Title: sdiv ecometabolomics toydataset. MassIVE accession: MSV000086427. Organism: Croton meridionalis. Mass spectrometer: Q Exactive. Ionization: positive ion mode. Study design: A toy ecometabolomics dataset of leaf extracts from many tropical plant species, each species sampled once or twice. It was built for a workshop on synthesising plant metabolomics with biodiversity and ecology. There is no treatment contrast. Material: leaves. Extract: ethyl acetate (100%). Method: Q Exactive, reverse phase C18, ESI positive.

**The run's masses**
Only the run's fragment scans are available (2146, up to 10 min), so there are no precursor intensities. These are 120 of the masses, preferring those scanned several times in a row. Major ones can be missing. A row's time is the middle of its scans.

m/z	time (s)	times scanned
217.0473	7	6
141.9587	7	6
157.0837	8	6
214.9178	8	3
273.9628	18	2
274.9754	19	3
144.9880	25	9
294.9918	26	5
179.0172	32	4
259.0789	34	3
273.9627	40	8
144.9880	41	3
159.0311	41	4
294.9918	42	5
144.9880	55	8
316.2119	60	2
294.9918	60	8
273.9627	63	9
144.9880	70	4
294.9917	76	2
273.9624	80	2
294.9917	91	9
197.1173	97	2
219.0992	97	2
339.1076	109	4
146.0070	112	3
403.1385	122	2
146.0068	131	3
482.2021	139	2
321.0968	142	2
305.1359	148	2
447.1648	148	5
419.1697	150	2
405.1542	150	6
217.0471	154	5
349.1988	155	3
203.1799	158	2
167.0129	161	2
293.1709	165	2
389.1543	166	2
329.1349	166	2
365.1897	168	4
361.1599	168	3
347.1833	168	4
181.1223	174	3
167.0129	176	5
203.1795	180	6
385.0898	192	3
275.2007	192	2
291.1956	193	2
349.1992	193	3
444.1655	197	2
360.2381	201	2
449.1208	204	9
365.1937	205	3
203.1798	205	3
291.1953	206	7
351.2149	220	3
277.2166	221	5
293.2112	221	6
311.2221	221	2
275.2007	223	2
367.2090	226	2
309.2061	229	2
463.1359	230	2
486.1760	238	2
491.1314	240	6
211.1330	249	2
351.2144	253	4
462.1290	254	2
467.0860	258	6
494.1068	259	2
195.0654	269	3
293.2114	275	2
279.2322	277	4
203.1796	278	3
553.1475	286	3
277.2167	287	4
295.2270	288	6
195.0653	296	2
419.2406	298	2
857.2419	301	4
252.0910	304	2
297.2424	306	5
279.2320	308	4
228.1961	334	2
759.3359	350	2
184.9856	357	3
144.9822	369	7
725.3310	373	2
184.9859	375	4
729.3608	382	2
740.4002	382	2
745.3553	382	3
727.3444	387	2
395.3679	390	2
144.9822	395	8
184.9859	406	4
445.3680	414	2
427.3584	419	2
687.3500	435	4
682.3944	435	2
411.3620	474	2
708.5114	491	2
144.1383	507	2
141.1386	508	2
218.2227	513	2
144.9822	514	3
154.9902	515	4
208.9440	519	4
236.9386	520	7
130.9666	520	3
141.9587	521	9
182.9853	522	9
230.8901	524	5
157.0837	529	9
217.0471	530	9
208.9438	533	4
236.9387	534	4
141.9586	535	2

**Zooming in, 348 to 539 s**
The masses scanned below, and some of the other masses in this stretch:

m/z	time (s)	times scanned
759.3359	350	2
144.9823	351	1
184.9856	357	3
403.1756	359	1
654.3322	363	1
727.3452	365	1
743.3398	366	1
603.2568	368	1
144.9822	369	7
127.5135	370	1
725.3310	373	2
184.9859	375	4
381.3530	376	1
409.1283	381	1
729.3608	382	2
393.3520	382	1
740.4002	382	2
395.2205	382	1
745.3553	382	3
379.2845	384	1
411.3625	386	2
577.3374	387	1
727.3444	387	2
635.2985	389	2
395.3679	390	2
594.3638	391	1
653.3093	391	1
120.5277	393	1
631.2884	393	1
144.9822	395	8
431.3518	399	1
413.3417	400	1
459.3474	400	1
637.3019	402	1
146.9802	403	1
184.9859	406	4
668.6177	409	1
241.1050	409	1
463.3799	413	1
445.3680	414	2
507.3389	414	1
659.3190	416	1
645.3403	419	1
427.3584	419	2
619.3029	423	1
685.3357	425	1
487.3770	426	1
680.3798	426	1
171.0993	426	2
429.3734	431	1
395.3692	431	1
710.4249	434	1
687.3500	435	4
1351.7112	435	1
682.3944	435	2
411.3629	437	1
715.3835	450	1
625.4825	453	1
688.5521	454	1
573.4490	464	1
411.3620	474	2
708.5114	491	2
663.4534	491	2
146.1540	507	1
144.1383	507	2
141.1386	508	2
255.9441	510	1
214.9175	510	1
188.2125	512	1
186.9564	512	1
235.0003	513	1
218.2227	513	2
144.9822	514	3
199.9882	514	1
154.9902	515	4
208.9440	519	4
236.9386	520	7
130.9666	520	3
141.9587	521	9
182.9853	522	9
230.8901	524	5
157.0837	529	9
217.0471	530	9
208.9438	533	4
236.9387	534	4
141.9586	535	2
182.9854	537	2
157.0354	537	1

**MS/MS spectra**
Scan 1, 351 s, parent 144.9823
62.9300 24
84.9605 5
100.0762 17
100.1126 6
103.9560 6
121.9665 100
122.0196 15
No confident match or formula.

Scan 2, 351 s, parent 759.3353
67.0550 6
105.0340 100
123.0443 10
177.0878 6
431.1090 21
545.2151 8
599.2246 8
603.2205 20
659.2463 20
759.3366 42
Best ion formula, uncertain: C41H52NaO12+.
Candidates for C41H52O12 [M+Na]+, with the chance of each: CCCCCCOC1CC(C)C23OC(C)(C)C(C(OC(=O)c4ccccc4)C(OC(C)=O)C2(COC(C)=O)C1OC(=O)c1ccccc1)C3OC(C)=O: 46%; other: 54%
Peak assignments: 759.3366: C41H52NaO12+ (precursor); 659.2463: C35H40NaO11+; 603.2205: C32H36NaO10+; 599.2246: C33H36NaO9+; 545.2151: C30H34NaO8+; 123.0443: C7H7O2+; 105.0340: C7H5O+; 67.0550: C5H7+

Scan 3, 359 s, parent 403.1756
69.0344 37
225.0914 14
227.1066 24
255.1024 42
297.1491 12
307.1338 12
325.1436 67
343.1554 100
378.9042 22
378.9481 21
C22H27O7+; most likely C22H26O7 as [M+H]+. No structure assigned. Class: Prenol lipids.
Peak assignments: 343.1554: C20H23O5+ (C2H4O2 lost); 325.1436: C20H21O4+ (C2H6O3 lost); 307.1338: C20H19O3+; 297.1491: C19H21O3+; 255.1024: C16H15O3+; 227.1066: C15H15O2+; 225.0914: C15H13O2+; 69.0344: C4H5O+

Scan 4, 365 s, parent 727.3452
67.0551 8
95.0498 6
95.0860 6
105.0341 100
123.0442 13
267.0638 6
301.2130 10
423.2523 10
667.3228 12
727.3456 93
Small ions: 95.0860 C7H11+, 95.0498 C6H7O+, 67.0551 C5H7+.

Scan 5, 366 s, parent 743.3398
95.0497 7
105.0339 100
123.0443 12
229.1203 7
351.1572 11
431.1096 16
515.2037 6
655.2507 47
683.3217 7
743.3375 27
Best ion formula, uncertain: C38H51N2O13+. Class: Prenol lipids.
Peak assignments: 743.3375: C38H51N2O13+ (precursor); 683.3217: C36H47N2O11+ (C2H4O2 lost); 655.2507: C33H39N2O12+ (C5H12O lost); 515.2037: C26H31N2O9+; 431.1096: C20H19N2O9+; 351.1572: C17H23N2O6+; 229.1203: C10H17N2O4+; 123.0443: C7H7O2+; 105.0339: C7H5O+; 95.0497: C6H7O+

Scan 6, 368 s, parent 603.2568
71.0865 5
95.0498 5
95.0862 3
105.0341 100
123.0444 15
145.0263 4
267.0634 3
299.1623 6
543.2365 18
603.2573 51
Mass differences fit C2H4O2 to 543.2365. Ranked ion formulas (unconfirmed): C33H40NaO9+ 0.55. The first would be C33H40O9 as [M+Na]+. Assuming C33H40NaO9+: assigned ions: 543.2365 C31H36NaO7+, 299.1623 C17H24NaO3+, 145.0263 C7H6NaO2+, 123.0444 C7H7O2+, 105.0341 C7H5O+, 95.0498 C6H7O+, 71.0865 C5H11+.

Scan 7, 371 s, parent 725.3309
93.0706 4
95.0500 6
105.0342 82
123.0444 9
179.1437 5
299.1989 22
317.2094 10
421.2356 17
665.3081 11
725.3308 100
Small ions: 95.0500 C6H7O+, 93.0706 C7H9+.

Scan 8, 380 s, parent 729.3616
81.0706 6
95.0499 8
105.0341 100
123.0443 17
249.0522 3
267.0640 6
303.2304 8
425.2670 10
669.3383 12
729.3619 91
Small ions: 95.0499 C6H7O+, 81.0706 C6H9+.

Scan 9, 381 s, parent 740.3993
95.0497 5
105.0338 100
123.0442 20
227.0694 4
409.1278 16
Ranked ion formulas (unconfirmed): C34H63NO14P+ 0.23; C39H59NNaO11+ 0.11.

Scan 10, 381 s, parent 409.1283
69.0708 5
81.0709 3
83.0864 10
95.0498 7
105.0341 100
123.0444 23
Best ion formula, uncertain: C23H21O7+.
Peak assignments: 123.0444: C7H7O2+; 105.0341: C7H5O+; 95.0498: C6H7O+; 83.0864: C6H11+; 69.0708: C5H9+

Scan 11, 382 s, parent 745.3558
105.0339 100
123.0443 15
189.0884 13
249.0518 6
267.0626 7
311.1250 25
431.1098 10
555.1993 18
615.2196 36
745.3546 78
Ranked ion formulas (unconfirmed): C38H53N2O13+ 0.20; C41H54NaO11+ 0.11.

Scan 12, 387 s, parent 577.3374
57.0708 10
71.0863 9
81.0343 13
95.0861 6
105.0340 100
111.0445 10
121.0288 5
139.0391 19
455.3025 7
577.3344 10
Best ion formula, uncertain: C32H49O9+.
Peak assignments: 577.3344: C32H49O9+ (precursor); 455.3025: C25H43O7+; 139.0391: C7H7O3+; 121.0288: C7H5O2+; 111.0445: C6H7O2+; 105.0340: C7H5O+; 95.0861: C7H11+; 81.0343: C5H5O+; 71.0863: C5H11+; 57.0708: C4H9+

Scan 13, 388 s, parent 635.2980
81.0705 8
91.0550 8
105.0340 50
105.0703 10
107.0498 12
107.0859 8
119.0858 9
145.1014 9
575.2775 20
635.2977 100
Best ion formula, uncertain: C35H43N2O9+.
Peak assignments: 635.2977: C35H43N2O9+ (precursor); 575.2775: C33H39N2O7+ (C2H4O2 lost); 145.1014: C11H13+; 119.0858: C9H11+; 107.0859: C8H11+; 107.0498: C7H7O+; 105.0703: C8H9+; 105.0340: C7H5O+; 91.0550: C7H7+; 81.0705: C6H9+

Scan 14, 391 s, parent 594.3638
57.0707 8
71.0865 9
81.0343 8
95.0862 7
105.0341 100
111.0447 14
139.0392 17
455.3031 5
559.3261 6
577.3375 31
Best ion formula, uncertain: C32H52NO9+. Another ion of the same compound would help confirm this.
Peak assignments: 577.3375: C32H49O9+ (NH3 lost); 559.3261: C32H47O8+ (H2O + NH3 lost); 455.3031: C25H43O7+; 139.0392: C7H7O3+; 111.0447: C6H7O2+; 105.0341: C7H5O+; 95.0862: C7H11+; 81.0343: C5H5O+; 71.0865: C5H11+; 57.0707: C4H9+

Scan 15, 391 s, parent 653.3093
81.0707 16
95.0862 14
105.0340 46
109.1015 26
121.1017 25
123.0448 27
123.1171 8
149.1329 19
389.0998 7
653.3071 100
Small ions: 149.1329 C11H17+, 123.1171 C9H15+, 123.0448 C7H7O2+, 121.1017 C9H13+, 109.1015 C8H13+, 95.0862 C7H11+, 81.0707 C6H9+.

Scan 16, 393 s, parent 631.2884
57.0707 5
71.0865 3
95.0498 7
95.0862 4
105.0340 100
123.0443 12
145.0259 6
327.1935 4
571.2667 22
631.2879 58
Mass differences fit C2H4O2 to 571.2667. Small ions: 95.0498 C6H7O+. Ranked ion formulas (unconfirmed): C35H44NaO9+ 0.35; C30H48O12P+ 0.30.

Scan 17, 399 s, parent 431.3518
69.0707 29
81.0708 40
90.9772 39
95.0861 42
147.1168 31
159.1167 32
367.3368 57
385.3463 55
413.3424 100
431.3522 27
C28H47O3+; most likely C28H46O3 as [M+H]+. No structure assigned. Class: Steroids and steroid derivatives.
Candidates for C28H46O3 [M+H]+, with the chance of each: 4alpha-carboxy-5alpha-cholest-8-ene-3beta-ol, CC(C)CCCC(C)C1CCC2C3=C(CCC21C)C1(C)CCC(O)C(C(=O)O)C1CC3: 7%; CC(C)CCCC(C)C1CCC2C3CC4OC(=O)OC45CCCCC5(C)C3CCC12C: 4%; other: 89%
Peak assignments: 431.3522: C28H47O3+ (precursor); 413.3424: C28H45O2+ (H2O lost); 385.3463: C27H45O+ (CH2O2 lost); 367.3368: C27H43+ (CH2O2 + H2O lost); 159.1167: C12H15+; 147.1168: C11H15+; 95.0861: C7H11+; 81.0708: C6H9+; 69.0707: C5H9+

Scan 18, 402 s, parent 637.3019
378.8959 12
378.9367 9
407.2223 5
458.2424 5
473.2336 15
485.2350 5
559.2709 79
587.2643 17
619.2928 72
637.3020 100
C37H41N4O6+; most likely C37H40N4O6 as [M+H]+. No structure assigned. Class: Tetrapyrroles and derivatives.
Peak assignments: 637.3020: C37H41N4O6+ (precursor); 619.2928: C37H39N4O5+ (H2O lost); 559.2709: C35H35N4O3+ (C2H6O3 lost); 407.2223: C26H31O4+

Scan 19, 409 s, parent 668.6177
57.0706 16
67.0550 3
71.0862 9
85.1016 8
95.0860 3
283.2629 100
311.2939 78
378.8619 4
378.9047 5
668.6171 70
Small ions: 85.1016 C6H13+, 71.0862 C5H11+, 57.0706 C4H9+.

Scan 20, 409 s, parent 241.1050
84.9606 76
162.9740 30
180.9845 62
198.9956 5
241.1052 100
Likely inorganic or metal-containing ion.

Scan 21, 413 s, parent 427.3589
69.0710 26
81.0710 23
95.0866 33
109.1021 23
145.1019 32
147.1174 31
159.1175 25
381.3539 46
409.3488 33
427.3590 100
Ion formula C29H47O2+; adduct and structure open.
Peak assignments: 427.3590: C29H47O2+ (precursor); 409.3488: C29H45O+ (H2O lost); 381.3539: C28H45+ (CH2O2 lost); 159.1175: C12H15+; 147.1174: C11H15+; 145.1019: C11H13+; 109.1021: C8H13+; 95.0866: C7H11+; 81.0710: C6H9+; 69.0710: C5H9+

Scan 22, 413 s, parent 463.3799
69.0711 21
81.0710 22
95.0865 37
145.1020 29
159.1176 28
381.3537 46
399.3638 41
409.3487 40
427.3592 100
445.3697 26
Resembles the [M+H]+ spectrum of cholestan-6-oxo-3,5-diol (LMST01010126) (CC(C)CCCC(C)C1CCC2C3CC(=O)C4(O)CC(O)CCC4(C)C3CCC12C, m/z 419.3520); the precursor differs by +C2H4O. That gives C29H50O4 ([M+H]+). Treat the relationship as a lead only.
Peak assignments: 445.3697: C29H49O3+ (H2O lost); 427.3592: C29H47O2+ (2 H2O lost); 409.3487: C29H45O+ (3 H2O lost); 399.3638: C28H47O+ (CH2O2 + H2O lost); 159.1176: C12H15+; 145.1020: C11H13+; 95.0865: C7H11+; 81.0710: C6H9+; 69.0711: C5H9+

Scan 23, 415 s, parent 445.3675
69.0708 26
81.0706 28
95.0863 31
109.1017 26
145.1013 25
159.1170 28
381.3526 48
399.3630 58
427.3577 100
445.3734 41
Comes out with scan 22, and together they fit one molecule, C29H50O4, as [M+H]+ there and [M+H-H2O]+ here. That would make the ion C29H49O3+.
Peak assignments: 445.3734: C29H49O3+ (precursor); 427.3577: C29H47O2+ (H2O lost); 159.1170: C12H15+; 145.1013: C11H13+; 109.1017: C8H13+; 95.0863: C7H11+; 81.0706: C6H9+; 69.0708: C5H9+

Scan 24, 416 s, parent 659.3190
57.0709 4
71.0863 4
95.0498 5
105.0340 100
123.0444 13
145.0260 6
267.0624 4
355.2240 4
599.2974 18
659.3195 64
Mass differences fit C2H4O2 to 599.2974. Small ions: 95.0498 C6H7O+. Ranked ion formulas (unconfirmed): C37H48NaO9+ 0.37.

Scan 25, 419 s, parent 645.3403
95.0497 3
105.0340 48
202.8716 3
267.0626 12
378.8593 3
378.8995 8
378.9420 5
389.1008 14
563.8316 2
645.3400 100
Small ions: 95.0497 C6H7O+. Ranked ion formulas (unconfirmed): C37H50NaO8+ 0.10; C32H54O11P+ 0.09.

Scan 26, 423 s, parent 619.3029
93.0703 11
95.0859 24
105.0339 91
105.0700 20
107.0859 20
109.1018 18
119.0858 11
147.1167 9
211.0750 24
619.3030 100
Small ions: 147.1167 C11H15+, 119.0858 C9H11+, 109.1018 C8H13+, 107.0859 C8H11+, 105.0700 C8H9+, 95.0859 C7H11+, 93.0703 C7H9+.

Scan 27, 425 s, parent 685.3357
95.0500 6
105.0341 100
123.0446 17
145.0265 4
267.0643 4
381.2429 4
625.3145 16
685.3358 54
Mass differences fit C2H4O2 to 625.3145. Small ions: 123.0446 C7H7O2+, 95.0500 C6H7O+. Ranked ion formulas (unconfirmed): C39H50NaO9+ 0.38.

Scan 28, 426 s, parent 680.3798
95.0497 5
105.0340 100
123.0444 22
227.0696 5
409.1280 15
Small ions: 95.0497 C6H7O+. Ranked ion formulas (unconfirmed): C39H54NO9+ 0.35.

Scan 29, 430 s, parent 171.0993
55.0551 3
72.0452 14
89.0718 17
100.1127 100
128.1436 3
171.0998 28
Not annotated.

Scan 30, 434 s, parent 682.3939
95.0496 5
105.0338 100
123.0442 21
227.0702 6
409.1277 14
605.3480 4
Ranked ion formulas (unconfirmed): C32H61NO12P+ 0.33; C39H56NO9+ 0.22; C37H57NNaO9+ 0.12.

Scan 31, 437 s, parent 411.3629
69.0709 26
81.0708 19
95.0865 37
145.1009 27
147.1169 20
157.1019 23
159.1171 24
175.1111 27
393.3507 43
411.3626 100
Ion formula C29H47O+; adduct and structure open. Class: Steroids and steroid derivatives.
Peak assignments: 411.3626: C29H47O+ (precursor); 159.1171: C12H15+; 157.1019: C12H13+; 147.1169: C11H15+; 145.1009: C11H13+; 95.0865: C7H11+; 81.0708: C6H9+; 69.0709: C5H9+

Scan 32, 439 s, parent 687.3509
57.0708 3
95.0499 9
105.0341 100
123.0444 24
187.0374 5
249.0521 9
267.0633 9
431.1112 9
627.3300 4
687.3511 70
Small ions: 95.0499 C6H7O+. Ranked ion formulas (unconfirmed): C39H52NaO9+ 0.31.

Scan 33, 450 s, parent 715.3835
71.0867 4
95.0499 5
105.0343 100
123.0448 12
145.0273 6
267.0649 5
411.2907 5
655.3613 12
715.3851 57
Small ions: 123.0448 C7H7O2+, 95.0499 C6H7O+. Ranked ion formulas (unconfirmed): C41H56NaO9+ 0.26.

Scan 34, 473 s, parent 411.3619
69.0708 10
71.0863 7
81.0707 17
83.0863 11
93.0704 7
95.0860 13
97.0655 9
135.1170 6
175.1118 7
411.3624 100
Ion formula C29H47O+; adduct and structure open.
Candidates for C29H46O [M+H]+, with the chance of each: CCC(CCC(C)C1CCC2C3CC=C4CC(=O)C=CC4(C)C3CCC12C)C(C)C: 15%; Stigmasta-3,5-dien-7-one, CCC(CCC(C)C1CCC2C3C(=O)C=C4C=CCCC4(C)C3CCC12C)C(C)C: 11%; other: 74%
Peak assignments: 411.3624: C29H47O+ (precursor); 175.1118: C12H15O+; 135.1170: C10H15+; 97.0655: C6H9O+; 95.0860: C7H11+; 93.0704: C7H9+; 83.0863: C6H11+; 81.0707: C6H9+; 71.0863: C5H11+; 69.0708: C5H9+

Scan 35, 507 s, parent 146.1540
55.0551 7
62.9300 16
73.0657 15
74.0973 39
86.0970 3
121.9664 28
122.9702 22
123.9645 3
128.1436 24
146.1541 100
C8H20NO+; most likely C8H19NO as [M+H]+. No structure assigned. Class: Organonitrogen compounds.
Peak assignments: 146.1541: C8H20NO+ (precursor); 128.1436: C8H18N+ (H2O lost); 86.0970: C5H12N+ (C3H8O lost); 74.0973: C4H12N+ (C4H8O lost); 73.0657: C4H9O+ (C4H11N lost); 55.0551: C4H7+

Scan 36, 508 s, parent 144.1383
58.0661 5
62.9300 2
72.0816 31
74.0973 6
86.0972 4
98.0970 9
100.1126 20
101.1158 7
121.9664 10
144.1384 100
C8H18NO+; most likely C8H17NO as [M+H]+. No structure assigned.
Candidates for C8H17NO [M+H]+, with the chance of each: 3-(diethylamino)butan-2-one, CCN(CC)C(C)C(C)=O: 26%; other: 74%
Peak assignments: 144.1384: C8H18NO+ (precursor); 100.1126: C6H14N+ (C2H4O lost); 98.0970: C6H12N+ (C2H6O lost); 86.0972: C5H12N+ (C3H6O lost); 74.0973: C4H12N+ (C4H6O lost); 72.0816: C4H10N+ (C4H8O lost); 58.0661: C3H8N+ (C5H10O lost)

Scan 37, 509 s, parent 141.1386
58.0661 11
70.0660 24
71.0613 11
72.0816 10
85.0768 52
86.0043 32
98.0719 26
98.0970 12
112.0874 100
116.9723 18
C8H17N2+; most likely C8H16N2 as [M+H]+. No structure assigned.

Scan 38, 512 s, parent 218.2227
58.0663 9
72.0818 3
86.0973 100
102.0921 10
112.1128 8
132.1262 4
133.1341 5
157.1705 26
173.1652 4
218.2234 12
C11H28N3O+; most likely C11H27N3O as [M+H]+. No structure assigned. Class: Organonitrogen compounds.
Peak assignments: 218.2234: C11H28N3O+ (precursor); 157.1705: C9H21N2+ (C2H7NO lost); 133.1341: C6H17N2O+ (C5H11N lost); 112.1128: C7H14N+; 102.0921: C5H12NO+; 86.0973: C5H12N+; 58.0663: C3H8N+

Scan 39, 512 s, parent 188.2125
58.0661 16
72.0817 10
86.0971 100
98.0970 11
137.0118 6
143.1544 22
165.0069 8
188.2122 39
Ion formula C10H26N3+; adduct and structure open. Class: Organonitrogen compounds.
Peak assignments: 188.2122: C10H26N3+ (precursor); 143.1544: C8H19N2+ (C2H7N lost); 98.0970: C6H12N+; 86.0971: C5H12N+; 72.0817: C4H10N+; 58.0661: C3H8N+

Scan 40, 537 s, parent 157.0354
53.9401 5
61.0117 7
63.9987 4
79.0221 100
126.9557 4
Ion formula C4H13O2S2+; adduct and structure open.
Peak assignments: 79.0221: C2H7OS+ (C2H6OS lost); 61.0117: C2H5S+

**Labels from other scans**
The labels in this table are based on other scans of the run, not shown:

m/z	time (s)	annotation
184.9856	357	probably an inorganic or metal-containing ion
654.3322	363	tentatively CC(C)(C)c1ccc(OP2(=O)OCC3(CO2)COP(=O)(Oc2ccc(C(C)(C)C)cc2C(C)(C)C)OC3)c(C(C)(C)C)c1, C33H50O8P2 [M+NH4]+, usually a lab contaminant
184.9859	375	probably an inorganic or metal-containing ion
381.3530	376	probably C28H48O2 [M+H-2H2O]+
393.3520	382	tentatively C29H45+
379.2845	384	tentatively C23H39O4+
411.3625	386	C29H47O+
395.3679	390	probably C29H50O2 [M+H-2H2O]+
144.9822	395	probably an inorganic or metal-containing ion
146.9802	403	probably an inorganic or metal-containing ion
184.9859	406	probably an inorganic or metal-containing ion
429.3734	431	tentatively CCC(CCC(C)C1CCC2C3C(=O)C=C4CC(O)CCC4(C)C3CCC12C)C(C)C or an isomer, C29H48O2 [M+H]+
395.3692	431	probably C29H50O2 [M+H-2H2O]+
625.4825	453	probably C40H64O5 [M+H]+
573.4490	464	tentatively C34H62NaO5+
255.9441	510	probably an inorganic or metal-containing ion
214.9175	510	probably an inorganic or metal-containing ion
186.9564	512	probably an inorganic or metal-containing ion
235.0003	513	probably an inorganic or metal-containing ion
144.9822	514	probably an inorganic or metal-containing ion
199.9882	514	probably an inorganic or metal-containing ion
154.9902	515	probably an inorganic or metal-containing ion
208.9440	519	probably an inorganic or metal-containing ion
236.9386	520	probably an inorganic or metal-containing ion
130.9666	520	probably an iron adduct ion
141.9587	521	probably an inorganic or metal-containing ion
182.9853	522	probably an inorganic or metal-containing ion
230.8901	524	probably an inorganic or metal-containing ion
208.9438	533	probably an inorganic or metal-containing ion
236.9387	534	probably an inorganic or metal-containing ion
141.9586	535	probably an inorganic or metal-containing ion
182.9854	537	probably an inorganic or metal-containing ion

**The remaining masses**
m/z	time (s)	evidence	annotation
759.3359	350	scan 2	tentatively C41H52NaO12+
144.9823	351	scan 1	unknown
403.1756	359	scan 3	probably C22H26O7 [M+H]+
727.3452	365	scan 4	unknown
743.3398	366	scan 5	tentatively C38H51N2O13+
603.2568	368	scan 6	unknown
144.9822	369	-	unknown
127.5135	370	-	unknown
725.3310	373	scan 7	unknown
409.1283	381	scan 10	tentatively C23H21O7+
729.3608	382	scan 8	unknown
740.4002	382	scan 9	unknown
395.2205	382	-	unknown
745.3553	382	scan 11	unknown
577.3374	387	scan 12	tentatively C32H49O9+
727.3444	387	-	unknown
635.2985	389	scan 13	tentatively C35H43N2O9+
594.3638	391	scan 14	tentatively C32H52NO9+
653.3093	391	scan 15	unknown
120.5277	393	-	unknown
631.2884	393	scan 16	unknown
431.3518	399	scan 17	probably C28H46O3 [M+H]+
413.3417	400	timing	probably [M+H-H2O]+ of the molecule that gives 431.3518 (C28H46O3)
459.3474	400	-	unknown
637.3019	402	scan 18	probably C37H40N4O6 [M+H]+
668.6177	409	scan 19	unknown
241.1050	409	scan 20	probably an inorganic or metal-containing ion
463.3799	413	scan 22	probably C29H50O4 [M+H]+
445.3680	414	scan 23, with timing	probably [M+H-H2O]+ of the molecule that gives 463.3799 (C29H50O4)
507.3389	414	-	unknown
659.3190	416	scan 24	unknown
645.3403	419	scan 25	unknown
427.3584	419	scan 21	C29H47O2+
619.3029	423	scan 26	unknown
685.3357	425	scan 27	unknown
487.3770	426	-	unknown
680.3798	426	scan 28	unknown
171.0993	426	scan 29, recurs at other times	unknown (perhaps background, or a peak's tail)
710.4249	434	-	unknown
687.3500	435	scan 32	unknown
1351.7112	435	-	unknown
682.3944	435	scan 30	unknown
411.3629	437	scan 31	C29H47O+
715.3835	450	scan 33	unknown
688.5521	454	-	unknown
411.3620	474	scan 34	C29H47O+
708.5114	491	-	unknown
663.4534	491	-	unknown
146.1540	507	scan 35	probably C8H19NO [M+H]+
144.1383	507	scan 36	probably C8H17NO [M+H]+
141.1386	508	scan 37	probably C8H16N2 [M+H]+
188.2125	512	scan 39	C10H26N3+
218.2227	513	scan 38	probably C11H27N3O [M+H]+
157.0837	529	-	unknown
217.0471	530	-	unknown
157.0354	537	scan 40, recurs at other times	C4H13O2S2+ (perhaps background, or a peak's tail)

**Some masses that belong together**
- At 399 s, 2 masses probably come from one molecule, C28H46O3: 431.3518 [M+H]+ and 413.3417 [M+H-H2O]+.
- At 413 s, 2 masses probably come from one molecule, C29H50O4: 463.3799 [M+H]+ and 445.3680 [M+H-H2O]+.